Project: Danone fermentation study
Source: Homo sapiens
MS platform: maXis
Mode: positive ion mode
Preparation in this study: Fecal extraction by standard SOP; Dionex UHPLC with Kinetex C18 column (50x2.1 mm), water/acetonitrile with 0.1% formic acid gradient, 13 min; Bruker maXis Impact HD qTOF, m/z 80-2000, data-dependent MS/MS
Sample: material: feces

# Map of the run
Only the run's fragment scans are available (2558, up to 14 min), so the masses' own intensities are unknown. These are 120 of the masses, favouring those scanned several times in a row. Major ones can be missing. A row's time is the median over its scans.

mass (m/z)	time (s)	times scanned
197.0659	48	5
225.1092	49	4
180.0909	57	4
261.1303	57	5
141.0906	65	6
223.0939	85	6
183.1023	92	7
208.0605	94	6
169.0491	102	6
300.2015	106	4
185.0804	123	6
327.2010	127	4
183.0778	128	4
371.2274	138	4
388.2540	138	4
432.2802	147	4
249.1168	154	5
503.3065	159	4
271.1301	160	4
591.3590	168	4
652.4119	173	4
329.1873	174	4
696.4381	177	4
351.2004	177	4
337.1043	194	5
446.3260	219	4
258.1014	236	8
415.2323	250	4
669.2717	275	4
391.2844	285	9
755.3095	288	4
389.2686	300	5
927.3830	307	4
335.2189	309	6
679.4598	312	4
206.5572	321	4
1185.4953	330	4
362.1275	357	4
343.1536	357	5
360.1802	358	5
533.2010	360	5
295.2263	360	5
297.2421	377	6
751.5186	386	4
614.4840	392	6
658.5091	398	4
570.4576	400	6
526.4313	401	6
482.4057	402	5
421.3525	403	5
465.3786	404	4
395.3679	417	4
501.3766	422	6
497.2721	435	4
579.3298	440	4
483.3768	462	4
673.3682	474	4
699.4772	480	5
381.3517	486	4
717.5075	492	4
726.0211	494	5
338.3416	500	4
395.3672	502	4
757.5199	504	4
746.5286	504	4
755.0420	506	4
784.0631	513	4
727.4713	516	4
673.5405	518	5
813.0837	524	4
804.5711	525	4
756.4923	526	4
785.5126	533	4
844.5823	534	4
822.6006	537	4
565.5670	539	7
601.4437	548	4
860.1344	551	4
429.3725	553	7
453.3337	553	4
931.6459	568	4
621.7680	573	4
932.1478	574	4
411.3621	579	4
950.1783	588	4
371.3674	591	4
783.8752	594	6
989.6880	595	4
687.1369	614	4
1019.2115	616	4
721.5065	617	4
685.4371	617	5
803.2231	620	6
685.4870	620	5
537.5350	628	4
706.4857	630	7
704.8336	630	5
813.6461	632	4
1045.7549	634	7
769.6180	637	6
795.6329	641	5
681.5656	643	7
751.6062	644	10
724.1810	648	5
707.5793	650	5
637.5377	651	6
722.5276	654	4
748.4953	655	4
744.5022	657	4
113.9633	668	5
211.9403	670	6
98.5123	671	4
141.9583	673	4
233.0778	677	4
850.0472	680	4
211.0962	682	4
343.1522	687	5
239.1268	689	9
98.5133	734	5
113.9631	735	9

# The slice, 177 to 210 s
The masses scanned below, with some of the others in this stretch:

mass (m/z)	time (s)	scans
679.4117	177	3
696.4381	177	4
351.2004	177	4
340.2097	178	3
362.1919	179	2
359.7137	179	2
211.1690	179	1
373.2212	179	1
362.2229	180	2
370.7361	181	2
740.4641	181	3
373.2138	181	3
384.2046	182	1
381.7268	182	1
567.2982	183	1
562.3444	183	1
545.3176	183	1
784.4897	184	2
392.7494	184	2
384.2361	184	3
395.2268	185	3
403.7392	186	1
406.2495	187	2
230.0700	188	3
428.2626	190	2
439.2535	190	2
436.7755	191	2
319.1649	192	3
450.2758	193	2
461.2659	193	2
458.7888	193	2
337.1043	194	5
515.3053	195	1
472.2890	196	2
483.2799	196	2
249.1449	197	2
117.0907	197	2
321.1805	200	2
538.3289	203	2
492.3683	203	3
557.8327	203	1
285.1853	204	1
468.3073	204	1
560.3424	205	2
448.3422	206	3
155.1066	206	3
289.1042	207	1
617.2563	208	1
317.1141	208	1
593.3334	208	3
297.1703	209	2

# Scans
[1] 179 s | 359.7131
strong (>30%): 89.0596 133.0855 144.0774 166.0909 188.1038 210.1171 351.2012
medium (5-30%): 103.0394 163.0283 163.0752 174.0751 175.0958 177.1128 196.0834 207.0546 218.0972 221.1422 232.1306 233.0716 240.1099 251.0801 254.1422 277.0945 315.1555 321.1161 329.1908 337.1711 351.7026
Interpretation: Fragments with one fitting formula: 133.0855 C6H13O3+, 89.0596 C4H9O2+. Commonly read as 133.0855 (polyethylene glycol unit), 89.0596 (polyethylene glycol unit), though other structures fit.

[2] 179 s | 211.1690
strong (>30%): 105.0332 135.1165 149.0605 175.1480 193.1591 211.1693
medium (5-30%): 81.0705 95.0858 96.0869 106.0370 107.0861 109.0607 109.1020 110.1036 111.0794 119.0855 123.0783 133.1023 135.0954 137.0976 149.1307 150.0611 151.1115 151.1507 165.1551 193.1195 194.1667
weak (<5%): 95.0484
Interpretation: Ion C13H23O2+, likely [M+H]+ of C13H22O2; structure open.

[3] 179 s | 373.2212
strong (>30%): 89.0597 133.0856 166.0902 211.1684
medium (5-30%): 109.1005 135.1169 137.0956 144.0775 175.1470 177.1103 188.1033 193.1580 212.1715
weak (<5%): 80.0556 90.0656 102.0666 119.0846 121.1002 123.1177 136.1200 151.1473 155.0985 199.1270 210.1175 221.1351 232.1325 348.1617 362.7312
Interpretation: Ion C19H33O7+, likely [M+H]+ of C19H32O7; structure open.
Peaks: 211.1684 = C13H23O2+ | 193.1580 = C13H21O+ | 175.1470 = C13H19+ | 151.1473 = C11H19+ | 137.0956 = C9H13O+ | 135.1169 = C10H15+ | 133.0856 = C6H13O3+ | 109.1005 = C8H13+ | 89.0597 = C4H9O2+

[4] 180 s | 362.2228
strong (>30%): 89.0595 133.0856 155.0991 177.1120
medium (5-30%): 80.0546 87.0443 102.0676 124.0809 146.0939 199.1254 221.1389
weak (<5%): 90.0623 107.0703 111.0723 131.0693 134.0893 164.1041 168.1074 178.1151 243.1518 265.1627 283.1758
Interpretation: Fragments with one fitting formula: 133.0856 C6H13O3+, 89.0595 C4H9O2+, 87.0443 C4H7O2+. Commonly read as 133.0856 (polyethylene glycol unit), 89.0595 (polyethylene glycol unit), though other structures fit.

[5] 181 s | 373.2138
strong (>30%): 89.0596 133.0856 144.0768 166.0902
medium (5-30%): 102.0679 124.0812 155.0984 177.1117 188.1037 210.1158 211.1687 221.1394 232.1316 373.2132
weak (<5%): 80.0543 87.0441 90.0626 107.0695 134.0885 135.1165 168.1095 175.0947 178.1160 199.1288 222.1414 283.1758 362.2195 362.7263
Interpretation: Probably not a sample metabolite as such: magnesium adduct ion, MgC11H33N4O8+.

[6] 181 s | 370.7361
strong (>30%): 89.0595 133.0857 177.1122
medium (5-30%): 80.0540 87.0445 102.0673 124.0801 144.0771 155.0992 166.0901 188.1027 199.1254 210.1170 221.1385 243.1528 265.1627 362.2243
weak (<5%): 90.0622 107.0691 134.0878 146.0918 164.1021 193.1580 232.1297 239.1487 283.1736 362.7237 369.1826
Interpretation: Fragments with one fitting formula: 133.0857 C6H13O3+, 89.0595 C4H9O2+. Commonly read as 133.0857 (polyethylene glycol unit), 89.0595 (polyethylene glycol unit), though other structures fit.

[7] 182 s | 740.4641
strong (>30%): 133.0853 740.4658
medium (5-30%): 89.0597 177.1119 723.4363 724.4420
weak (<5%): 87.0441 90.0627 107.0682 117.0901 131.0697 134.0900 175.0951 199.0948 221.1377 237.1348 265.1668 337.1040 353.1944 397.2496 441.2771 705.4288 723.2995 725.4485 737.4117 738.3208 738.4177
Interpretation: [M+NH4]+ of C32H66O17; best candidate, uncertain: HO-PEG16-OH, OCCOCCOCCOCCOCCOCCOCCOCCOCCOCCOCCOCCOCCOCCOCCOCCO. Class: Organooxygen compounds.
Peaks: 740.4658 = C32H70NO17+ (precursor) | 723.4363 = C32H67O17+ (NH3 lost) | 221.1377 = C10H21O5+ | 177.1119 = C8H17O4+ | 133.0853 = C6H13O3+ | 131.0697 = C6H11O3+ | 117.0901 = C6H13O2+ | 89.0597 = C4H9O2+ | 87.0441 = C4H7O2+
Chance of each structure for C32H66O17 [M+NH4]+: HO-PEG16-OH, OCCOCCOCCOCCOCCOCCOCCOCCOCCOCCOCCOCCOCCOCCOCCOCCO 0.68 | not listed 0.32

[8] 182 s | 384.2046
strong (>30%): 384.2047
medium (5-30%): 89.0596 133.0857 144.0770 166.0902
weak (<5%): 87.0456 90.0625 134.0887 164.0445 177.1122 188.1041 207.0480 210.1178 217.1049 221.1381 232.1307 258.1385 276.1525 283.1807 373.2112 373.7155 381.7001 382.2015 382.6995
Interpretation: Fragments with one fitting formula: 164.0445 C7H6N3O2+, 133.0857 C6H13O3+, 89.0596 C4H9O2+. Commonly read as 133.0857 (polyethylene glycol unit), 89.0596 (polyethylene glycol unit), though other structures fit.

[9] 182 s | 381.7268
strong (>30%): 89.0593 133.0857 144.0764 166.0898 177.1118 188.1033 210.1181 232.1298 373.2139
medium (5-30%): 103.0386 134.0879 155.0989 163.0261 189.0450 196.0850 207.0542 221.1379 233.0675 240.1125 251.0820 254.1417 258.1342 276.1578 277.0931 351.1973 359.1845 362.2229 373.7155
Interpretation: Fragments with one fitting formula: 144.0764 C5H10N3O2+, 133.0857 C6H13O3+, 103.0386 C4H7O3+, 89.0593 C4H9O2+. Commonly read as 133.0857 (polyethylene glycol unit), 89.0593 (polyethylene glycol unit), though other structures fit.

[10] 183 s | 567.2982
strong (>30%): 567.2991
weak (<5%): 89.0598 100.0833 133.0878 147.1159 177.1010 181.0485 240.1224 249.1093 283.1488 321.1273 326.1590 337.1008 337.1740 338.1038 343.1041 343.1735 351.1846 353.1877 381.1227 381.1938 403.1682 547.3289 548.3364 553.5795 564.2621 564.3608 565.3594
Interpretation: Fragments with one fitting formula: 89.0598 C4H9O2+. Commonly read as 89.0598 (polyethylene glycol unit), though other structures fit.

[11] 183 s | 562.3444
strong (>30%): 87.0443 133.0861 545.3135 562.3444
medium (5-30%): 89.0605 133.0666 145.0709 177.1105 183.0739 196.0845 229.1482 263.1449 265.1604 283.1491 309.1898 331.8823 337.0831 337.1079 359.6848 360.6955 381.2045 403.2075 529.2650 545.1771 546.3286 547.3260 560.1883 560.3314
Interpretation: Fragments with one fitting formula: 133.0861 C6H13O3+, 87.0443 C4H7O2+. Commonly read as 133.0861 (polyethylene glycol unit), though other structures fit.

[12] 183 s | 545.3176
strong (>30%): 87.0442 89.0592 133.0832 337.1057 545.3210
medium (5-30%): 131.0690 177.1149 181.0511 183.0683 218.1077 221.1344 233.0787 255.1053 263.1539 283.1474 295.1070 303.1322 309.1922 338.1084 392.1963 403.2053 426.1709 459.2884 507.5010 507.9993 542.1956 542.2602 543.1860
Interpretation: Fragments with one fitting formula: 89.0592 C4H9O2+, 87.0442 C4H7O2+. Commonly read as 89.0592 (polyethylene glycol unit), though other structures fit.

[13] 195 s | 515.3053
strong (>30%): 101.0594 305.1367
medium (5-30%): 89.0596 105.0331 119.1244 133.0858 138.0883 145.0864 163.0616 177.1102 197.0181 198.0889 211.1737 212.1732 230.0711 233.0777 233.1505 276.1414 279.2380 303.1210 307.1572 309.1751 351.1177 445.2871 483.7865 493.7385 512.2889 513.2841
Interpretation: Fragments with one fitting formula: 133.0858 C6H13O3+, 101.0594 C5H9O2+, 89.0596 C4H9O2+. Commonly read as 133.0858 (polyethylene glycol unit), 89.0596 (polyethylene glycol unit), though other structures fit.

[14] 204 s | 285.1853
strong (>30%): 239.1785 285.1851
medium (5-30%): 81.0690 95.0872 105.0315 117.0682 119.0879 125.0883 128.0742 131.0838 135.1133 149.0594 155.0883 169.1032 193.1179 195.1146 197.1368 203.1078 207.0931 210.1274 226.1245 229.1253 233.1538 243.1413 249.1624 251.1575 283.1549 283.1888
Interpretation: Best ion formula, uncertain: C19H25O2+.

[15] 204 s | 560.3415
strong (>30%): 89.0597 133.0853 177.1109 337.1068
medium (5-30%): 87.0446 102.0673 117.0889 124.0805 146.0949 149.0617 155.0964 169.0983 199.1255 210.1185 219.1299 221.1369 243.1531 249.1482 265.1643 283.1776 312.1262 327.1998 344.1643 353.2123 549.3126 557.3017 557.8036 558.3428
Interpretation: Best ion formula, uncertain: C28H50NO10+. A better scan would help confirm this.
Peaks: 327.1998 = C14H31O8+ | 283.1776 = C15H25NO4+• | 265.1643 = C12H25O6+ | 249.1482 = C15H21O3+ | 177.1109 = C8H17O4+ | 133.0853 = C6H13O3+ | 89.0597 = C4H9O2+ | 87.0446 = C4H7O2+

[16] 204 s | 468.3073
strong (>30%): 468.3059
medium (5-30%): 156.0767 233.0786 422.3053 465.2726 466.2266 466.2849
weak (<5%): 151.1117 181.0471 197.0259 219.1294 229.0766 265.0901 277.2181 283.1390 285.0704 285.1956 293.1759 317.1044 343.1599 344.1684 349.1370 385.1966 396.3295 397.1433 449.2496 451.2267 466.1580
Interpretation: Best ion formula, uncertain: C24H42N3O6+. A better scan would help confirm this.

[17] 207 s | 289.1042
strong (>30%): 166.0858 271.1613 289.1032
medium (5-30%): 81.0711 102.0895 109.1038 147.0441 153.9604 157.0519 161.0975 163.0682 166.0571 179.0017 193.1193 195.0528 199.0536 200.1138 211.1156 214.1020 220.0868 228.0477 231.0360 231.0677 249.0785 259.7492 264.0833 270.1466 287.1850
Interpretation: Best ion formula, uncertain: C14H18NaO5+. A better scan would help confirm this.

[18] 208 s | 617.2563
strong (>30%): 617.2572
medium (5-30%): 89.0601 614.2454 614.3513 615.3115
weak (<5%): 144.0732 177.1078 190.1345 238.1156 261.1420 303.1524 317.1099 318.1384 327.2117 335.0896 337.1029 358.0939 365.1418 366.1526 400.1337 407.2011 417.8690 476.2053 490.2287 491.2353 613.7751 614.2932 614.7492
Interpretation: Best ion formula, uncertain: C30H42NaO12+. A better scan would help confirm this.

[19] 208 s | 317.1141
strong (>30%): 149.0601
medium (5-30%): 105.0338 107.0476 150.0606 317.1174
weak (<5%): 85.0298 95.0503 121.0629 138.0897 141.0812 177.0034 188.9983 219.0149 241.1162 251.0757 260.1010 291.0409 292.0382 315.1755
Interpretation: Ion C15H22ClO5+, likely [M+H]+ of C15H21ClO5; structure open. A better scan would help confirm this.
Peaks: 317.1174 = C15H22ClO5+ (precursor) | 149.0601 = C9H9O2+ | 105.0338 = C7H5O+
Chance of each structure for C15H21ClO5 [M+H]+: 2-[2-[2-(2-chloroethoxy)ethoxy]ethoxy]ethyl benzoate, O=C(OCCOCCOCCOCCCl)c1ccccc1 (in silico) 0.10 | not listed 0.90

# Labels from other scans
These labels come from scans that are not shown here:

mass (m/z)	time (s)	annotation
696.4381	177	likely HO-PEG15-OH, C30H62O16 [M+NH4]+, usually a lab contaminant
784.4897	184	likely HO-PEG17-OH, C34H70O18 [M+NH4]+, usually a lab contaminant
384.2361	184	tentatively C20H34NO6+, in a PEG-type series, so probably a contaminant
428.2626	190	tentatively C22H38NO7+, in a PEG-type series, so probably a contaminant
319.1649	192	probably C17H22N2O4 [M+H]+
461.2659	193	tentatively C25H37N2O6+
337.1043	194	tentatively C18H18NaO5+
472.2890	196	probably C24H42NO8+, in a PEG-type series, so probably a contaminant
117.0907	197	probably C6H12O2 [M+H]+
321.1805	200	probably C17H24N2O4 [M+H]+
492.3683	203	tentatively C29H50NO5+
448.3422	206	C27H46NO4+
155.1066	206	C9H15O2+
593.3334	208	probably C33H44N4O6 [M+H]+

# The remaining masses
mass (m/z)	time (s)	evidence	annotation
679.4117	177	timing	probably [M+H]+ of the molecule that gives 696.4381 (likely HO-PEG15-OH), usually a lab contaminant
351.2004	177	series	probably an ethoxylated polymer, in a series with steps of C2H4O
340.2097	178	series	probably an ethoxylated polymer, in a series with steps of C2H4O
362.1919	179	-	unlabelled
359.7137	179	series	probably an ethoxylated polymer, in a series with steps of C2H4O
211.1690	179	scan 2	probably C13H22O2 [M+H]+
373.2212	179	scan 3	probably C19H32O7 [M+H]+
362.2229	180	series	probably an ethoxylated polymer, in a series with steps of C2H4O
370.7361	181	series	probably an ethoxylated polymer, in a series with steps of C2H4O
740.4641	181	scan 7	tentatively HO-PEG16-OH, C32H66O17 [M+NH4]+, usually a lab contaminant
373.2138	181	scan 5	probably a magnesium adduct ion, in a PEG-type series, so probably a contaminant
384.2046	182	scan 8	unlabelled
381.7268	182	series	probably an ethoxylated polymer, in a series with steps of C2H4O
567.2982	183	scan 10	unlabelled
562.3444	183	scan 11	unlabelled
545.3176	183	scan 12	unlabelled
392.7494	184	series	probably an ethoxylated polymer, in a series with steps of C2H4O
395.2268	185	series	probably an ethoxylated polymer, in a series with steps of C2H4O
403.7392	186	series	probably an ethoxylated polymer, in a series with steps of C2H4O
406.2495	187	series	probably an ethoxylated polymer, in a series with steps of C2H4O
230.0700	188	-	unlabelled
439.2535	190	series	probably an ethoxylated polymer, in a series with steps of C2H4O
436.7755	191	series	probably an ethoxylated polymer, in a series with steps of C2H4O
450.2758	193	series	probably an ethoxylated polymer, in a series with steps of C2H4O
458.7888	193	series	probably an ethoxylated polymer, in a series with steps of C2H4O
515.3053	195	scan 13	unlabelled
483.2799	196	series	probably an ethoxylated polymer, in a series with steps of C2H4O
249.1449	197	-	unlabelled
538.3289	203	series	probably an ethoxylated polymer, in a series with steps of C2H4O
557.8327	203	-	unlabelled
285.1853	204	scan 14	tentatively C19H25O2+
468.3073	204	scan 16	tentatively C24H42N3O6+
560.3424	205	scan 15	tentatively C28H50NO10+, in a PEG-type series, so probably a contaminant
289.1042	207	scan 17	tentatively C14H18NaO5+
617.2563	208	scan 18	tentatively C30H42NaO12+
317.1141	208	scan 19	probably C15H21ClO5 [M+H]+
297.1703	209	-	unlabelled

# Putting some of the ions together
- At 177 s, 2 masses probably come from one molecule, likely HO-PEG15-OH (C30H62O16), usually a lab contaminant: 696.4381 [M+NH4]+ and 679.4117 [M+H]+.